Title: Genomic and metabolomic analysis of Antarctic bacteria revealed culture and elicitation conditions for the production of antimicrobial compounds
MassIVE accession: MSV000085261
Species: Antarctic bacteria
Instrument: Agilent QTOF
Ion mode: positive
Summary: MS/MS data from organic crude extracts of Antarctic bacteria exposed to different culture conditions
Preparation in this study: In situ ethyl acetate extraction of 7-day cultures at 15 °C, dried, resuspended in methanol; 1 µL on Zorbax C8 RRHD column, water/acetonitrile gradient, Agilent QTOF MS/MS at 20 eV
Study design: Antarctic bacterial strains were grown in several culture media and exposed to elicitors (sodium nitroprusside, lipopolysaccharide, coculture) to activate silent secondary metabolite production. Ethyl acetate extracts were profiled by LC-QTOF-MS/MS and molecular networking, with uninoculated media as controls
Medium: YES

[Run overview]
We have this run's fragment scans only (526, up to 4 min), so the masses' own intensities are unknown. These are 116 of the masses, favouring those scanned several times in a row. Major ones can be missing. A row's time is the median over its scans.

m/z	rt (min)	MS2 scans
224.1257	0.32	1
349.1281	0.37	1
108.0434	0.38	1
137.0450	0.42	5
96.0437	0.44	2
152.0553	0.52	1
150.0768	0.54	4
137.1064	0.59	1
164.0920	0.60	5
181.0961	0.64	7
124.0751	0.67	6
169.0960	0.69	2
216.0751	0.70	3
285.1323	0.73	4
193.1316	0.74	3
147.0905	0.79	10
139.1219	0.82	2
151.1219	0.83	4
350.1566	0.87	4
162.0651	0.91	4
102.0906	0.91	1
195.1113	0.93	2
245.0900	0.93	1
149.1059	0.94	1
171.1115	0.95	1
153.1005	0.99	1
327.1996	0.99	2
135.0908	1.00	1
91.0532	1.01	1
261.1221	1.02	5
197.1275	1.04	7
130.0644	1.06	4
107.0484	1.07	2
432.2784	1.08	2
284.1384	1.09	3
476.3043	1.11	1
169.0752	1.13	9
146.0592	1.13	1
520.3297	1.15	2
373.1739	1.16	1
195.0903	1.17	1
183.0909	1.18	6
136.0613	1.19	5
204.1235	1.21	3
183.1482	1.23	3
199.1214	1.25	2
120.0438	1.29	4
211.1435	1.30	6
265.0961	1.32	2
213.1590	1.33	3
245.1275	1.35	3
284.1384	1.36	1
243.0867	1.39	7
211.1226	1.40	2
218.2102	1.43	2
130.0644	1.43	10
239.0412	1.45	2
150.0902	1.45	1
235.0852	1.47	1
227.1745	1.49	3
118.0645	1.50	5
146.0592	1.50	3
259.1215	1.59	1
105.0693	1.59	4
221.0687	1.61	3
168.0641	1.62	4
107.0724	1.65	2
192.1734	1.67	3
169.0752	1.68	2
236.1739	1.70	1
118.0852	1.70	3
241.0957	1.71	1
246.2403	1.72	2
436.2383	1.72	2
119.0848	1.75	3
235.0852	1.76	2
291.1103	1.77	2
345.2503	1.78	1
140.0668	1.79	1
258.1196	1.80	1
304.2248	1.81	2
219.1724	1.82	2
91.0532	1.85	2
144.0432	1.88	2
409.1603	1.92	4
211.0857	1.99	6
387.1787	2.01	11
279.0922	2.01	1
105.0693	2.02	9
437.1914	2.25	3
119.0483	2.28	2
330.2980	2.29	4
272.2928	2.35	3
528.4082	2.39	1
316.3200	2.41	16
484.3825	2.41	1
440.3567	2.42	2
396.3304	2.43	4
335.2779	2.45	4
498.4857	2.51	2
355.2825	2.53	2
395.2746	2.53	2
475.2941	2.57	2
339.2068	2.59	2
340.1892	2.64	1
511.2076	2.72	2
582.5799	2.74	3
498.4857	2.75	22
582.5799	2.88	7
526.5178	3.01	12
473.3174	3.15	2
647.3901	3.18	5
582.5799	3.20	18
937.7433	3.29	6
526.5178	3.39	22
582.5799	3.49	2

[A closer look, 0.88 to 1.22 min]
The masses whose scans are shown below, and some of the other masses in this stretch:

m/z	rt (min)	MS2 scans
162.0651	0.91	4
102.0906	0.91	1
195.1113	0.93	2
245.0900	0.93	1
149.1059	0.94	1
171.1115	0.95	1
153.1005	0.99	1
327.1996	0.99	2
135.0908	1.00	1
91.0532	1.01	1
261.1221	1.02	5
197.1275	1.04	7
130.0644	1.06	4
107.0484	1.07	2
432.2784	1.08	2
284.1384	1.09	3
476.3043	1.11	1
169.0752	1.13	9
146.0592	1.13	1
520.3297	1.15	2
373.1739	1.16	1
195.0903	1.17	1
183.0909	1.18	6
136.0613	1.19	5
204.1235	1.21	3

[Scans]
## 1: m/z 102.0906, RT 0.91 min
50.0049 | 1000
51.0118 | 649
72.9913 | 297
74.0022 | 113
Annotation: Tentative composition C5H12NO+. Some main peaks are unassigned, so the spectrum may be mixed.

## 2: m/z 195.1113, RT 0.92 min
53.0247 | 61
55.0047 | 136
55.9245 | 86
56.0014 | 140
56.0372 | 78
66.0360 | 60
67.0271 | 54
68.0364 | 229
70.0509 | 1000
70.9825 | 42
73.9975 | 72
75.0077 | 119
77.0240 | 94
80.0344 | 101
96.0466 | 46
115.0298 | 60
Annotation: Likely formula C10H14N2O2 ([M+H]+, ion C10H15N2O2+). A better scan would help confirm this.

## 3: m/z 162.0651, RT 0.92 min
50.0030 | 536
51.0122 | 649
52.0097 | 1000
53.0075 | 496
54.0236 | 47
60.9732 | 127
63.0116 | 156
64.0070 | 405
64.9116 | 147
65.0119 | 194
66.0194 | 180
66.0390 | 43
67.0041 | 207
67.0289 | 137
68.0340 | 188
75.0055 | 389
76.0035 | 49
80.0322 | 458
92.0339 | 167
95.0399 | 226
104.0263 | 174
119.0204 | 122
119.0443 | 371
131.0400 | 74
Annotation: Composition C8H8N3O+; not identified further. A better scan would help confirm this. Some main peaks are unassigned, so the spectrum may be mixed.

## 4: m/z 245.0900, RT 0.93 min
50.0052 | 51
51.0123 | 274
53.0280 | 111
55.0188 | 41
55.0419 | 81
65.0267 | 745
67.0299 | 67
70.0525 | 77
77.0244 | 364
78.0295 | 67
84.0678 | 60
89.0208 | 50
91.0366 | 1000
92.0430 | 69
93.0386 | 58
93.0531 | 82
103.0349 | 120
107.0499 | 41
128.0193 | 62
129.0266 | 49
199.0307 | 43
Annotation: Precursor loses C6H12O6 to 65.0267. Small ions: 93.0531 C3H9O3+, 67.0299 C3H3N2+.

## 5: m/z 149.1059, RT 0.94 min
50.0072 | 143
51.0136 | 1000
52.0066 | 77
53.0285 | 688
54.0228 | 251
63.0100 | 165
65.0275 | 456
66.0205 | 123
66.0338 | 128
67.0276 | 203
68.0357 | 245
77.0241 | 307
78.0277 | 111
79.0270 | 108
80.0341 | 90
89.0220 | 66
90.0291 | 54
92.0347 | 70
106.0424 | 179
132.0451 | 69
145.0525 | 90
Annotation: Small ions: 67.0276 C3H3N2+.

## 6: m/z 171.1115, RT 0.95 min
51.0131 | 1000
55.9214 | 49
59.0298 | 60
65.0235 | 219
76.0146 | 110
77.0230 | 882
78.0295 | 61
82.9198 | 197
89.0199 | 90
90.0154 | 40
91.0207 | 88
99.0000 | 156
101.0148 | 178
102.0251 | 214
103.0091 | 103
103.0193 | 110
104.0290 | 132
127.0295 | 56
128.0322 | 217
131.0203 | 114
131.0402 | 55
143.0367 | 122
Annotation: Tentative composition C8H15N2O2+. A better scan would help confirm this. Some main peaks are unassigned, so the spectrum may be mixed.

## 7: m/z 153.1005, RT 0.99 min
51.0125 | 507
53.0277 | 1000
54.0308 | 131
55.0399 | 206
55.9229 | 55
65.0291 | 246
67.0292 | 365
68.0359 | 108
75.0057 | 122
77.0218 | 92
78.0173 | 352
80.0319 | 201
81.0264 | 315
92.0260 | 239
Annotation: Tentative composition C8H13N2O+. This ion alone may not settle the call. Some main peaks are unassigned, so the spectrum may be mixed.

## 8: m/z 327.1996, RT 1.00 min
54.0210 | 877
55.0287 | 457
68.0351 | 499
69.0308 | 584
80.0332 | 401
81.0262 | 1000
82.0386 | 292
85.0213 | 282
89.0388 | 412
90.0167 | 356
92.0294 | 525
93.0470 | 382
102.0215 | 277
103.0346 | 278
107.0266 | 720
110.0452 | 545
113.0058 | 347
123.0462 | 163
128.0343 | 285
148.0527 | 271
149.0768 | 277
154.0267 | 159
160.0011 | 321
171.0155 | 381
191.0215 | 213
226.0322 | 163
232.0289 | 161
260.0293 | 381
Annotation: Small ions: 89.0388 C7H5+, 55.0287 C2H3N2+.

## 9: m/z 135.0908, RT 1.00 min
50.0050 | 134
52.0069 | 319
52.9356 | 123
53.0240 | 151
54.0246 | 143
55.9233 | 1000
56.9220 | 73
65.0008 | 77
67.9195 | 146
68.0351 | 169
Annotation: Tentative composition C8H11N2+. A better scan would help confirm this. Some main peaks are unassigned, so the spectrum may be mixed.

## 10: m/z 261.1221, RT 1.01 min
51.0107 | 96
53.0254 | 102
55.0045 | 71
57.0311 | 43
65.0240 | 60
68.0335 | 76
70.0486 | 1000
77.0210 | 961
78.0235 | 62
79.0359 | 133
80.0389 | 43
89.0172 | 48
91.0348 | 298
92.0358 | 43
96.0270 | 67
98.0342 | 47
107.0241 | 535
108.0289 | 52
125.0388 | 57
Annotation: Composition C14H17N2O3+; not identified further. A better scan would help confirm this.

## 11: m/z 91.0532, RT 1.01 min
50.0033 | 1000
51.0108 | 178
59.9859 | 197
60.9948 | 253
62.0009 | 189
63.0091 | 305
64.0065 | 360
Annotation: Tentative composition C7H7+. A better scan would help confirm this. Some main peaks are unassigned, so the spectrum may be mixed.

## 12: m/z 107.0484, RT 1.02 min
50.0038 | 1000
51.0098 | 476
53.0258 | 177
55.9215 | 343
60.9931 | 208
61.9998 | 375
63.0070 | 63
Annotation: Tentative composition C7H7O+. A better scan would help confirm this. Some main peaks are unassigned, so the spectrum may be mixed.

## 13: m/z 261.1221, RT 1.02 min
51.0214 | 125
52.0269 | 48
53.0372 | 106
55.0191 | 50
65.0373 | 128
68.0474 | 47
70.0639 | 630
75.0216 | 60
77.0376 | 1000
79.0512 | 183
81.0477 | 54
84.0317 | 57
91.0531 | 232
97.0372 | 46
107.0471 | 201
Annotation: cyclo(tyrosyl-prolyl), O=C1NC(Cc2ccc(O)cc2)C(=O)N2CCCC12 or a close isomer (C14H16N2O3, [M+H]+). Likely class: Carboxylic acids and derivatives.
Annotated peaks:
- 91.0531 C7H7+
- 77.0376 C6H5+
- 70.0639 C4H8N+
- 65.0373 C5H5+
- 55.0191 C3H3O+
- 53.0372 C4H5+
- 51.0214 C4H3+

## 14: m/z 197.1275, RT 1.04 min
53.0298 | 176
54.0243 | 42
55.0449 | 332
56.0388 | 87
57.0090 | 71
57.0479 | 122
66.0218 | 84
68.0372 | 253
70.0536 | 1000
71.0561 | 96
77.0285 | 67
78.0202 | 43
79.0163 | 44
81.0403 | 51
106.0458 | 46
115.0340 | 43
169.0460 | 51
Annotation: Tentative composition C10H17N2O2+. Likely class: Carboxylic acids and derivatives. A better scan would help confirm this.
Annotated peaks:
- 79.0163 C5H3O+
Structure candidates for C10H16N2O2 [M+H]+, most likely first:
- 0.13 2-(pyrrolidine-1-carbonyl)pyrrolidine-1-carbaldehyde, O=CN1CCCC1C(=O)N1CCCC1
- 0.87 something else

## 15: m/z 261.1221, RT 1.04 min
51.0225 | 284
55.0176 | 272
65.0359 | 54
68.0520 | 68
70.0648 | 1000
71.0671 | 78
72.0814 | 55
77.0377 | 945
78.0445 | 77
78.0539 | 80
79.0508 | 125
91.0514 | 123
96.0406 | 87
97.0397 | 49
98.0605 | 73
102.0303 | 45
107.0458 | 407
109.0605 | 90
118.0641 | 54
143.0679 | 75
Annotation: cyclo(tyrosyl-prolyl), O=C1NC(Cc2ccc(O)cc2)C(=O)N2CCCC12 or a close isomer (C14H16N2O3, [M+H]+). Likely class: Carboxylic acids and derivatives.
Annotated peaks:
- 118.0641 C8H8N+
- 109.0605 C2H9N2O3+
- 107.0458 C2H7N2O3+
- 98.0605 C5H8NO+
- 97.0397 C4H5N2O+
- 91.0514 C2H7N2O2+
- 78.0539 C2H8NO2+
- 77.0377 C6H5+
- 72.0814 C4H10N+
- 70.0648 C4H8N+
- 55.0176 C3H3O+
- 51.0225 C4H3+

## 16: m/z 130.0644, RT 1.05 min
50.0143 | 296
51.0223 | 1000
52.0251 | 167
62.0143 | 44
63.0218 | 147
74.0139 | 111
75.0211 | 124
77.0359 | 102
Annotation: Neutral formula C9H7N ([M+H]+); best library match Quinoline, SMILES c1ccc2ncccc2c1. Belongs to Organoheterocyclic compounds / Quinolines and derivatives.
Annotated peaks:
- 63.0218 C5H3+ (loss of C4H5N)
- 51.0223 C4H3+ (loss of C5H5N)

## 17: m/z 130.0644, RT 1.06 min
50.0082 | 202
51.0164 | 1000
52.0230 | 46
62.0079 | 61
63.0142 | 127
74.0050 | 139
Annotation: Tentative composition C9H8N+. Some main peaks are unassigned, so the spectrum may be mixed.

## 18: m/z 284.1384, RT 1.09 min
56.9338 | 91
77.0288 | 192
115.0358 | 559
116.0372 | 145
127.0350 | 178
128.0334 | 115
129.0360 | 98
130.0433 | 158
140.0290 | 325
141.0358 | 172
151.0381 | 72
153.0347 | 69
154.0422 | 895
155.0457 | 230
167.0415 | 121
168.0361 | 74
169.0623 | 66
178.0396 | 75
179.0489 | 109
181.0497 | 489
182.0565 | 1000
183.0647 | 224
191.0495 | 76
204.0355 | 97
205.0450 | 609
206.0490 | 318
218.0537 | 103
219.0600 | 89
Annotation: Composition C16H18N3O2+; not identified further. A better scan would help confirm this. Some main peaks are unassigned, so the spectrum may be mixed.

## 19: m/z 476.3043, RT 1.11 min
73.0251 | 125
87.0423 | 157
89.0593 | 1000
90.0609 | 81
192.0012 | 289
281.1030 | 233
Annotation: [M+NH4]+ of C20H42O11, probably decaethylene glycol, OCCOCCOCCOCCOCCOCCOCCOCCOCCOCCO.
Annotated peaks:
- 89.0593 C4H9O2+ from *CCOCCO
- 87.0423 C4H7O2+
Structure candidates for C20H42O11 [M+NH4]+, most likely first:
- 0.85 decaethylene glycol, OCCOCCOCCOCCOCCOCCOCCOCCOCCOCCO
- 0.15 something else

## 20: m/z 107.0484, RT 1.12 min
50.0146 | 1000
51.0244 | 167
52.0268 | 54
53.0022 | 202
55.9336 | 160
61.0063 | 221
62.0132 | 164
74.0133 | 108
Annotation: Composition C7H7O+; not identified further.
Annotated peaks:
- 53.0022 C3HO+ (loss of C4H6)

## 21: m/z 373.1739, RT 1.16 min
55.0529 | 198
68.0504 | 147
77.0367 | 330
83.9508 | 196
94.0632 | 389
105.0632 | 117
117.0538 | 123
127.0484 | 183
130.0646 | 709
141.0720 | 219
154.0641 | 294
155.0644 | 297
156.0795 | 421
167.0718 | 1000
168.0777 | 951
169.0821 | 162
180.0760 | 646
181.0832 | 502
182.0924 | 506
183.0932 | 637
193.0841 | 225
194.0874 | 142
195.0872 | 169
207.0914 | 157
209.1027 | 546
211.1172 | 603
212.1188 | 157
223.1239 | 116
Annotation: Tentative composition C20H25N2O5+.
Annotated peaks:
- 223.1239 C15H15N2+
- 207.0914 C14H11N2+
- 193.0841 C11H13O3+
- 181.0832 C5H13N2O5+
- 156.0795 C11H10N+
- 155.0644 C3H11N2O5+
- 154.0641 C11H8N+
- 130.0646 C9H8N+
- 127.0484 C5H7N2O2+
- 117.0538 C5H9O3+
- 94.0632 C6H8N+
- 77.0367 C6H5+
- 68.0504 C4H6N+
- 55.0529 C4H7+

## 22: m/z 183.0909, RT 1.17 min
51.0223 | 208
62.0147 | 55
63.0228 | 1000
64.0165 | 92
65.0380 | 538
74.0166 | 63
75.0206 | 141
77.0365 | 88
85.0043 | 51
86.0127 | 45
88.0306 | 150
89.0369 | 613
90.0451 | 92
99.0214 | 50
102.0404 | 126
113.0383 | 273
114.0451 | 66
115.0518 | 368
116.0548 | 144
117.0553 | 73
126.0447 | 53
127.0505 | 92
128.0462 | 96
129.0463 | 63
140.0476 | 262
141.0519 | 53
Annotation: Composition C12H11N2+; not identified further.
Annotated peaks:
- 140.0476 C10H6N+ (loss of C2H5N)
- 113.0383 C9H5+ (loss of C3H6N2)
- 89.0369 C7H5+ (loss of C5H6N2)
- 65.0380 C5H5+
- 64.0165 C4H2N+
- 63.0228 C5H3+
- 51.0223 C4H3+

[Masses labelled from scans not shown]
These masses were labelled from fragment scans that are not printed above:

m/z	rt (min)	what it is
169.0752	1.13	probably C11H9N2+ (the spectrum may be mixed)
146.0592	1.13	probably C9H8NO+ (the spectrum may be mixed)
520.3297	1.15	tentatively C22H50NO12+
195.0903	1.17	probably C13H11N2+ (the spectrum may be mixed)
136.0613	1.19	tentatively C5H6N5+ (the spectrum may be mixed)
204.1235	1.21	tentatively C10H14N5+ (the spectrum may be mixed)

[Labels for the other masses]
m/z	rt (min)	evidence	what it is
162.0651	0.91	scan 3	probably C8H8N3O+ (the spectrum may be mixed)
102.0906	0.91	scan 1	tentatively C5H12NO+ (the spectrum may be mixed)
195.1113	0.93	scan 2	probably C10H14N2O2 [M+H]+
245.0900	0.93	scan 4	unassigned
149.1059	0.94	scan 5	unassigned
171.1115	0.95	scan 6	tentatively C8H15N2O2+ (the spectrum may be mixed)
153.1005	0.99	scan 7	tentatively C8H13N2O+ (the spectrum may be mixed)
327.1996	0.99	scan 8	unassigned
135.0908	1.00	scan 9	tentatively C8H11N2+ (the spectrum may be mixed)
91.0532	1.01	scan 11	tentatively C7H7+ (the spectrum may be mixed)
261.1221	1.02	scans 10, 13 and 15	cyclo(tyrosyl-prolyl) or an isomer, C14H16N2O3 [M+H]+
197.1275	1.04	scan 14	tentatively C10H17N2O2+
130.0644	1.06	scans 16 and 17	putatively Quinoline, C9H7N [M+H]+
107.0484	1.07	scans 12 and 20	tentatively C7H7O+ (the spectrum may be mixed)
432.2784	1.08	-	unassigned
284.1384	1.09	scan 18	probably C16H18N3O2+ (the spectrum may be mixed)
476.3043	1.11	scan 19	likely decaethylene glycol, C20H42O11 [M+NH4]+, usually a lab contaminant
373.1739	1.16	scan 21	tentatively C20H25N2O5+
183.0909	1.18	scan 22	C12H11N2+